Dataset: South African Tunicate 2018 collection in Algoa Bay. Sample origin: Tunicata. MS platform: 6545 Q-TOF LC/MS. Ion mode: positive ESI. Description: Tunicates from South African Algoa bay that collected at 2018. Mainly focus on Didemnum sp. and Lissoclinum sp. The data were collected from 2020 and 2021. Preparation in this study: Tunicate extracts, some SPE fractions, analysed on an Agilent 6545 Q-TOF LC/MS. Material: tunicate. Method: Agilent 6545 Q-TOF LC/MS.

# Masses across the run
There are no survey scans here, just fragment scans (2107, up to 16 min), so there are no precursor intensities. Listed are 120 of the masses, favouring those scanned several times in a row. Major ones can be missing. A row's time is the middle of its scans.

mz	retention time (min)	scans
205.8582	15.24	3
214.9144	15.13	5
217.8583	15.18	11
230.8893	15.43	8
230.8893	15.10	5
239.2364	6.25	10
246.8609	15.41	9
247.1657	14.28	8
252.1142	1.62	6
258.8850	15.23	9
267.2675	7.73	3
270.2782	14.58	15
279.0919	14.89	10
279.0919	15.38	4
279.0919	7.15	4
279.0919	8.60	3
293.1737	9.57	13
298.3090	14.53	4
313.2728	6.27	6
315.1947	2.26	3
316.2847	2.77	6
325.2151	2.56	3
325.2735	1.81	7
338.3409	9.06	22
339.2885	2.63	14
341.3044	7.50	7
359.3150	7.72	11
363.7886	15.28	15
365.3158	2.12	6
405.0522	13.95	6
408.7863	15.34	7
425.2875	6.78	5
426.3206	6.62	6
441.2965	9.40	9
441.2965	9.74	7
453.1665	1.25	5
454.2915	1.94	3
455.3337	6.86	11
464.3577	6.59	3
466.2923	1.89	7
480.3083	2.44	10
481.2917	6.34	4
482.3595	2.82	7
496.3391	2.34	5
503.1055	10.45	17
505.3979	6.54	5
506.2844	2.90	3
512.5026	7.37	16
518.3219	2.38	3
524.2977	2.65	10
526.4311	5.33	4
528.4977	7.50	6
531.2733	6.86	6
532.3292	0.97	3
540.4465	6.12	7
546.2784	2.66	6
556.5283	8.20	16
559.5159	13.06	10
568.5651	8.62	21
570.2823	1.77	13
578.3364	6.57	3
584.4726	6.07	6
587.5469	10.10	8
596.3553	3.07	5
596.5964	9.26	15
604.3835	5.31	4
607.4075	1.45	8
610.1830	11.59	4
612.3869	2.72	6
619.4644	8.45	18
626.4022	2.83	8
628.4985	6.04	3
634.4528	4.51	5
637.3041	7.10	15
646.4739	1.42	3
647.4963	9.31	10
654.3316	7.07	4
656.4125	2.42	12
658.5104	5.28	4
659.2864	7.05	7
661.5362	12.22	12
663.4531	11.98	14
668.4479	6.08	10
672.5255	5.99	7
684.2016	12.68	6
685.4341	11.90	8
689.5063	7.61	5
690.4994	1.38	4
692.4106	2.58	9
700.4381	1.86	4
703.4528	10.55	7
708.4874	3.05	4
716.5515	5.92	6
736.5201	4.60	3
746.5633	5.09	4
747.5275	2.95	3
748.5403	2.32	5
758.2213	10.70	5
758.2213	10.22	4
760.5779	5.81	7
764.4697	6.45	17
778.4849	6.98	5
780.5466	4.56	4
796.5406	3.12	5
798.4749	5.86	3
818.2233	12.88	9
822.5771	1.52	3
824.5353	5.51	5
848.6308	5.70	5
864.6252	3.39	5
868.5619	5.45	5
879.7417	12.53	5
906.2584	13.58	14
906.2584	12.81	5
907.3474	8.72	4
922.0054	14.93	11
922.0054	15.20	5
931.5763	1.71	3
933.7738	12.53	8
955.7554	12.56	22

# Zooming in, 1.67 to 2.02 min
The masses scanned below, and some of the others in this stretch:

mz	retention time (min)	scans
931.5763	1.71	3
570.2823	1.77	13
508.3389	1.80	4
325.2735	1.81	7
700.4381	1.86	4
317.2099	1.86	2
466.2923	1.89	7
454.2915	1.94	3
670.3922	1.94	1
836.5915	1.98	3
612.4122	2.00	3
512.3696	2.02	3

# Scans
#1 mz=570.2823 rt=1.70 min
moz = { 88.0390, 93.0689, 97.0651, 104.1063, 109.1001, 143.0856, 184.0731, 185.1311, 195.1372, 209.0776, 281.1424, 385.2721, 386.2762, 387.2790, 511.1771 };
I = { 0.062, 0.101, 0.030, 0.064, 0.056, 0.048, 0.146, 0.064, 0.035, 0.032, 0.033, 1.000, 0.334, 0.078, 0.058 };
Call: Ion formula C28H45NO9P+; adduct and structure open.

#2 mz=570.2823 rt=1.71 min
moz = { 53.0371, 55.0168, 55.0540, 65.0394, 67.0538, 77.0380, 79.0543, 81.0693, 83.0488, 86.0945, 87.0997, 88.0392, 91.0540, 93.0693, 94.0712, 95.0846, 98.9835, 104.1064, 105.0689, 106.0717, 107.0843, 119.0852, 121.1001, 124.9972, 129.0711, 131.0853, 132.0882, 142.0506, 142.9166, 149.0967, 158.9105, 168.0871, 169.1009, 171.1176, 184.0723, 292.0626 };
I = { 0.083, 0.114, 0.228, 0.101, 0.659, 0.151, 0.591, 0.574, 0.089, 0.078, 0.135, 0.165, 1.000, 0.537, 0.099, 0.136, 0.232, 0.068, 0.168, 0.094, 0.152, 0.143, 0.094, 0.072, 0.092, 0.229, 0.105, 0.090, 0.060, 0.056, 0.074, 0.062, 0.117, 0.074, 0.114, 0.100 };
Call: Likely formula C28H44NO9P ([M+H]+, ion C28H45NO9P+).
Peak formulas, by exact mass: 55.0168 C3H3O+ | 55.0540 C4H7+ | 65.0394 C5H5+ | 67.0538 C5H7+ | 77.0380 C6H5+ | 79.0543 C6H7+ | 81.0693 C6H9+ | 83.0488 C5H7O+ | 88.0392 C3H6NO2+ | 91.0540 C7H7+ | 93.0693 C7H9+ | 95.0846 C7H11+ | 98.9835 H4O4P+ | 104.1064 C5H14NO+ | 105.0689 C8H9+ | 119.0852 C9H11+ | 121.1001 C9H13+ | 131.0853 C10H11+ | 142.0506 C6H8NO3+ | 149.0967 C10H13O+ | 168.0871 C5H14NO5+ | 169.1009 C13H13+ | 171.1176 C13H15+

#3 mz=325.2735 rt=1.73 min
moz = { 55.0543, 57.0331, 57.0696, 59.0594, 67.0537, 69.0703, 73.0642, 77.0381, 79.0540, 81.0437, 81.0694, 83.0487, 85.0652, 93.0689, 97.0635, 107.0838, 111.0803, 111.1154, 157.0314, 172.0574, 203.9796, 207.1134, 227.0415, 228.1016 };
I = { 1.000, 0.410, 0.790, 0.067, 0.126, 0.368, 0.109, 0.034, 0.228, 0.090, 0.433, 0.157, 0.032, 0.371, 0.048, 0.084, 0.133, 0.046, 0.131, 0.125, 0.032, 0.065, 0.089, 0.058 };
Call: Ion formula C20H37O3+; adduct and structure open. May be an in-source fragment.
Peak formulas, by exact mass: 55.0543 C4H7+ | 57.0331 C3H5O+ | 57.0696 C4H9+ | 67.0537 C5H7+ | 69.0703 C5H9+ | 73.0642 C4H9O+ | 79.0540 C6H7+ | 81.0694 C6H9+ | 83.0487 C5H7O+ | 93.0689 C7H9+ | 111.0803 C7H11O+

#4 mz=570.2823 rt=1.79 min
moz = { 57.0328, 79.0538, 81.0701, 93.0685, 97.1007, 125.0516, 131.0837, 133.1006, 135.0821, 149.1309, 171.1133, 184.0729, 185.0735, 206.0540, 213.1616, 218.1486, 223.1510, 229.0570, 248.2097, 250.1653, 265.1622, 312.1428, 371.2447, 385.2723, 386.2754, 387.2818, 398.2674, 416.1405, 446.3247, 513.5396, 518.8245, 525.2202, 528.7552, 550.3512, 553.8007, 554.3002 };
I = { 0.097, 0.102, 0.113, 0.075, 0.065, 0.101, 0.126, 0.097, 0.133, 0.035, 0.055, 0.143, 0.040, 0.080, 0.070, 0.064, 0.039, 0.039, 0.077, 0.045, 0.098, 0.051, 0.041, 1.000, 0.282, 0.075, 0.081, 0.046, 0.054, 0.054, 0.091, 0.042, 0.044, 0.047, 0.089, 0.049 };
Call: Tentatively the lipid LPS 22:6 (C28H44NO9P, [M+H]+).
Peak formulas, by exact mass: 57.0328 C3H5O+ | 79.0538 C6H7+ | 81.0701 C6H9+ | 97.1007 C7H13+ | 133.1006 C10H13+ | 250.1653 C11H24NO5+ | 312.1428 C15H22NO6+ | 446.3247 C27H44NO4+

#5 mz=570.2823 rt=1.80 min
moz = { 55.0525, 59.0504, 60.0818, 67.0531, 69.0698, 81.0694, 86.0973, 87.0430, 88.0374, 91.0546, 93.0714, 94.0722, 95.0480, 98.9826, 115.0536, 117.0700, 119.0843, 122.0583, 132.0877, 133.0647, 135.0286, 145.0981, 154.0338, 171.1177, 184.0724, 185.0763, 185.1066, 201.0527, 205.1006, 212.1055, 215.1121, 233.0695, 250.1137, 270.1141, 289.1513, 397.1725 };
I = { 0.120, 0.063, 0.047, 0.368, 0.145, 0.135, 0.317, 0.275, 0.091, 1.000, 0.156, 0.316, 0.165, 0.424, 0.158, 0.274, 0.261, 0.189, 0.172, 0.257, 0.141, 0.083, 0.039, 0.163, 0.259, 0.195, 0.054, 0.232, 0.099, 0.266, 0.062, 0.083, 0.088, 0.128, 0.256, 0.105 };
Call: Likely formula C28H44NO9P ([M+H]+, ion C28H45NO9P+). A better scan would help confirm this.
Peak formulas, by exact mass: 69.0698 C5H9+ | 81.0694 C6H9+ | 86.0973 C5H12N+ | 91.0546 C7H7+ | 115.0536 C9H7+ | 117.0700 C9H9+ | 133.0647 C9H9O+ | 135.0286 C4H7O5+ | 171.1177 C13H15+ | 201.0527 C5H14O6P+ | 205.1006 C16H13+ | 212.1055 C7H19NO4P+

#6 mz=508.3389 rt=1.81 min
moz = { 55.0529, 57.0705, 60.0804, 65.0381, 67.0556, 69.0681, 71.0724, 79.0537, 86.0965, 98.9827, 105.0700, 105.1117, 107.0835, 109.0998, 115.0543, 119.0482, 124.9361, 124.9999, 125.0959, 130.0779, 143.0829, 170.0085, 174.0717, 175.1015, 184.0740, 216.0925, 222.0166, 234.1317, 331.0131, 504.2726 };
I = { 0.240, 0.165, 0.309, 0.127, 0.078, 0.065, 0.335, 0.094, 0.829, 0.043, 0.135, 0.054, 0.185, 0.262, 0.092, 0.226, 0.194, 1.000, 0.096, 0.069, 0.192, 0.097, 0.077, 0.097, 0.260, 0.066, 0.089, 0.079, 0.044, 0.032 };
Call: Tentatively the lipid LPC 17:1 (C25H50NO7P, [M+H]+).
Peak formulas, by exact mass: 57.0705 C4H9+ | 60.0804 C3H10N+ | 65.0381 C5H5+ | 79.0537 C6H7+ | 86.0965 C5H12N+ | 105.0700 C8H9+ | 115.0543 C9H7+ | 119.0482 C8H7O+ | 124.9999 C2H6O4P+ | 125.0959 C8H13O+ | 222.0166 C6H9NO6P+

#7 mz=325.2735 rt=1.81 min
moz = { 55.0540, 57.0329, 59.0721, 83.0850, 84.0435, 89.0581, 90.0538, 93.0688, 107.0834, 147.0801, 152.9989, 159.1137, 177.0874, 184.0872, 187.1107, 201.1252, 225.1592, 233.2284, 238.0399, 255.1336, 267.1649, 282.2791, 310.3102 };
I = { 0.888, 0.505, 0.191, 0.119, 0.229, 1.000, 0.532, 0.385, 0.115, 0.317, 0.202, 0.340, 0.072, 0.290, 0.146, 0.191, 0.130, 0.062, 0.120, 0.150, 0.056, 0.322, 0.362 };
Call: Ion formula C20H37O3+; adduct and structure open. A better scan would help confirm this. Much of the strong signal is not assigned to this ion.

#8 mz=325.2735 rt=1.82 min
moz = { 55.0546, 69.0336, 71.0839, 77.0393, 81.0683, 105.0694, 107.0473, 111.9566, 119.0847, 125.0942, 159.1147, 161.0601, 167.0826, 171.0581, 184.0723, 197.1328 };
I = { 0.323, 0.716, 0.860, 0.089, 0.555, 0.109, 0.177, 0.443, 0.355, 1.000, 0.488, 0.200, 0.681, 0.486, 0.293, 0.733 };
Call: Ion formula C20H37O3+; adduct and structure open. A better scan would help confirm this. Much of the strong signal is not assigned to this ion.

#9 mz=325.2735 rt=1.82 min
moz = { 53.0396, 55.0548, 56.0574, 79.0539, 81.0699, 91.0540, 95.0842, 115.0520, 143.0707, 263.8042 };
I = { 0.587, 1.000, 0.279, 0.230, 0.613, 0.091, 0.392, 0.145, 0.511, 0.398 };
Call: Best ion formula, uncertain: C20H37O3+. May be an in-source fragment.
Peak formulas, by exact mass: 55.0548 C4H7+ | 79.0539 C6H7+ | 81.0699 C6H9+ | 91.0540 C7H7+ | 143.0707 C7H11O3+

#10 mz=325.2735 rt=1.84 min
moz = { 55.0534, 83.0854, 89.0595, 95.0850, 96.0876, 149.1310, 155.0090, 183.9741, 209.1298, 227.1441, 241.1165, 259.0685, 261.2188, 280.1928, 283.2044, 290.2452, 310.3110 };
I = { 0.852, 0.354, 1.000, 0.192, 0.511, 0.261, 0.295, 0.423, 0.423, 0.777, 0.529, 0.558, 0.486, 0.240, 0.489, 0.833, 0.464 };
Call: Best ion formula, uncertain: C20H37O3+. Much of the strong signal is not assigned to this ion.

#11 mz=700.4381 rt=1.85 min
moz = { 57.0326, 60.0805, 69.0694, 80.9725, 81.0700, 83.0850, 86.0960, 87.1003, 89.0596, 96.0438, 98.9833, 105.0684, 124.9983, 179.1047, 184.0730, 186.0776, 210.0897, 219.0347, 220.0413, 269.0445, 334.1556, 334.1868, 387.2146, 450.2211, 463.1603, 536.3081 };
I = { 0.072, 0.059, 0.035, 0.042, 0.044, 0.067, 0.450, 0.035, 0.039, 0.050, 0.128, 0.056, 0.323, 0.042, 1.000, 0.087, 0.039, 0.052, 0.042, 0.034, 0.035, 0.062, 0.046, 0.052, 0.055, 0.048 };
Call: Low-mass fragments fit 86.0960 C5H12N+, 83.0850 C6H11+, 60.0805 C3H10N+, 57.0326 C3H5O+.

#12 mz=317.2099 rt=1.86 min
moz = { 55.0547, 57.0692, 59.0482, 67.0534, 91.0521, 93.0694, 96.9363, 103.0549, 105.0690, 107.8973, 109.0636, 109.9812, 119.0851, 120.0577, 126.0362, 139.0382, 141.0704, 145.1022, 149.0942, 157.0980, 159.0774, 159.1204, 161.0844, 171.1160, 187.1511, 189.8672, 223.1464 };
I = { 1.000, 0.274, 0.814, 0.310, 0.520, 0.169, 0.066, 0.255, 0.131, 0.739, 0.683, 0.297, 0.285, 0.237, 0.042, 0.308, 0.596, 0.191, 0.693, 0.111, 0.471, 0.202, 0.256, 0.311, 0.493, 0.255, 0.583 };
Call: Ion formula C20H29O3+; adduct and structure open. A better scan would help confirm this.

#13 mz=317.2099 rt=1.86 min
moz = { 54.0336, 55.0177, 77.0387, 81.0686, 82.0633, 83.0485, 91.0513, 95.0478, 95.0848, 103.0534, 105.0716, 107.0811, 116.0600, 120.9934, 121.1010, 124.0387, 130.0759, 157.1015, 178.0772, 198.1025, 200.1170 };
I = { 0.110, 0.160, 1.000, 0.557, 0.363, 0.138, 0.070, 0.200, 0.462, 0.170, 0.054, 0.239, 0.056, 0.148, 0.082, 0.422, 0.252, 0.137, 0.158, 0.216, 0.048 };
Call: Best ion formula, uncertain: C20H29O3+.

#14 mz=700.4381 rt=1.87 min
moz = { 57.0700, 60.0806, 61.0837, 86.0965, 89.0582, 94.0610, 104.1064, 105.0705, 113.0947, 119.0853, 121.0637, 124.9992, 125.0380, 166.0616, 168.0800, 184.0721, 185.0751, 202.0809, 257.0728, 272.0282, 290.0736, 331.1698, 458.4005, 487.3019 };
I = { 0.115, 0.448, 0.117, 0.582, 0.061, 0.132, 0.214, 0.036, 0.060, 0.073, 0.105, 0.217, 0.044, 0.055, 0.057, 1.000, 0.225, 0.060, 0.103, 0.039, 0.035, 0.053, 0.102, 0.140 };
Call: Low-mass fragments fit 119.0853 C9H11+, 104.1064 C5H14NO+, 86.0965 C5H12N+, 60.0806 C3H10N+, 57.0700 C4H9+.

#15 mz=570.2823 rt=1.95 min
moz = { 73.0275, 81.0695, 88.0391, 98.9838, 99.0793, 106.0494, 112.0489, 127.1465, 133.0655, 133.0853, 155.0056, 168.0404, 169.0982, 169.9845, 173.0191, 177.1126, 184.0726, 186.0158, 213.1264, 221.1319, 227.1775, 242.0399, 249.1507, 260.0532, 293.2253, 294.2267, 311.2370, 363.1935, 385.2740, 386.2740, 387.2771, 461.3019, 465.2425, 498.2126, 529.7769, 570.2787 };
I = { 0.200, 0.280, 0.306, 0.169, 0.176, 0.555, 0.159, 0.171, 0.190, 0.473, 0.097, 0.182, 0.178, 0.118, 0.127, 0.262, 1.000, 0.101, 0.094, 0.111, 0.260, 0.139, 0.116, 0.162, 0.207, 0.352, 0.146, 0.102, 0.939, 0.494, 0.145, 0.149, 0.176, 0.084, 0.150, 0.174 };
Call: Tentatively the lipid LPS 22:6 (C28H44NO9P, [M+H]+).
Peak formulas, by exact mass: 73.0275 C3H5O2+ | 81.0695 C6H9+ | 88.0391 C3H6NO2+ | 98.9838 H4O4P+ | 106.0494 C3H8NO3+ | 133.0655 C9H9O+ | 133.0853 C6H13O3+ | 169.0982 C6H18O3P+ | 169.9845 C2H5NO6P+ | 177.1126 C8H17O4+ | 186.0158 C3H9NO6P+ | 213.1264 C15H17O+ | 221.1319 C17H17+ | 249.1507 C18H19N+• | 260.0532 C6H15NO8P+ | 294.2267 C14H32NO5+ | 311.2370 C22H31O+ | 363.1935 C17H32O6P+ | 385.2740 C25H37O3+ | 570.2787 precursor

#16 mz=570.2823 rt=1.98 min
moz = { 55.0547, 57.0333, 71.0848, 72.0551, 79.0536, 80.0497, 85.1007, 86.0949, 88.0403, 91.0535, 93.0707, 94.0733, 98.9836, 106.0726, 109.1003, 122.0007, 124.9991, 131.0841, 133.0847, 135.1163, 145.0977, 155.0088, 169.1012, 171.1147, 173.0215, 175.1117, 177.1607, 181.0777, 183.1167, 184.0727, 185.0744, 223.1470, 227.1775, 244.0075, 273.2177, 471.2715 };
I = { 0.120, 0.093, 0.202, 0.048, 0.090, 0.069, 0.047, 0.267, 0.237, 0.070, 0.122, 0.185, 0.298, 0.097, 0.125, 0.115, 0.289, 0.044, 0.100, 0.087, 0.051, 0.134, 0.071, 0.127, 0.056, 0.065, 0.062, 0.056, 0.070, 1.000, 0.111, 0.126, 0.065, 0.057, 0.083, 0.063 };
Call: Tentatively the lipid LPS 22:6 (C28H44NO9P, [M+H]+). A better scan would help confirm this.
Peak formulas, by exact mass: 55.0547 C4H7+ | 57.0333 C3H5O+ | 71.0848 C5H11+ | 79.0536 C6H7+ | 80.0497 C5H6N+ | 85.1007 C6H13+ | 91.0535 C7H7+ | 93.0707 C7H9+ | 98.9836 H4O4P+ | 109.1003 C8H13+ | 122.0007 C2H5NO3P+ | 124.9991 C2H6O4P+ | 135.1163 C10H15+ | 169.1012 C13H13+ | 173.0215 C3H10O6P+ | 175.1117 C12H15O+ | 183.1167 C14H15+ | 223.1470 C17H19+ | 471.2715 C28H39O6+

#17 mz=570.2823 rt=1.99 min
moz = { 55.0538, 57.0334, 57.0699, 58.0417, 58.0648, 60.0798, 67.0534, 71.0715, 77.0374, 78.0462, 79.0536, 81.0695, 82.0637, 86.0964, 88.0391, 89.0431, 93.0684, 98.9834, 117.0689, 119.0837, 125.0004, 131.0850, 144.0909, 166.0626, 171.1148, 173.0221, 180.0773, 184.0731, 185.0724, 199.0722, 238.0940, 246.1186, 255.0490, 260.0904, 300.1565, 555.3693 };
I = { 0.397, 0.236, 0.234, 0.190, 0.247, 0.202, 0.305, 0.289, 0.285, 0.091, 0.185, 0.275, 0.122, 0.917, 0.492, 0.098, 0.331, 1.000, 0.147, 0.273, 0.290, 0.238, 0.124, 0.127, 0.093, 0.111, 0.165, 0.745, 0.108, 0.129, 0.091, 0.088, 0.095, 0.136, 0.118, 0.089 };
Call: Tentatively the lipid LPS 22:6 (C28H44NO9P, [M+H]+). A better scan would help confirm this.
Peak formulas, by exact mass: 55.0538 C4H7+ | 57.0334 C3H5O+ | 57.0699 C4H9+ | 58.0648 C3H8N+ | 60.0798 C3H10N+ | 67.0534 C5H7+ | 79.0536 C6H7+ | 81.0695 C6H9+ | 86.0964 C5H12N+ | 88.0391 C3H6NO2+ | 98.9834 H4O4P+ | 117.0689 C9H9+ | 125.0004 C2H6O4P+ | 131.0850 C10H11+ | 166.0626 C5H13NO3P+ | 180.0773 C6H15NO3P+ | 199.0722 C6H16O5P+ | 300.1565 C11H27NO6P+

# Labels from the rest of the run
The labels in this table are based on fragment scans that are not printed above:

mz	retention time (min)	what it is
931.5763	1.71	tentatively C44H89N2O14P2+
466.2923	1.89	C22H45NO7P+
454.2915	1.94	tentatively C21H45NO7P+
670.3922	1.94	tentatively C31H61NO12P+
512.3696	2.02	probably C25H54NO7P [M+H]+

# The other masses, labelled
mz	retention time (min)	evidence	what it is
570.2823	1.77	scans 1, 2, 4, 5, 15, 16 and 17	tentatively LPS 22:6, C28H44NO9P [M+H]+
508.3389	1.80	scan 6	tentatively LPC 17:1, C25H50NO7P [M+H]+
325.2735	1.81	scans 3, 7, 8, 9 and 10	C20H37O3+
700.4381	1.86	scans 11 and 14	unlabelled
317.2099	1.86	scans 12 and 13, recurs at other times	probably C20H29O3+ (perhaps background, or a peak's tail)
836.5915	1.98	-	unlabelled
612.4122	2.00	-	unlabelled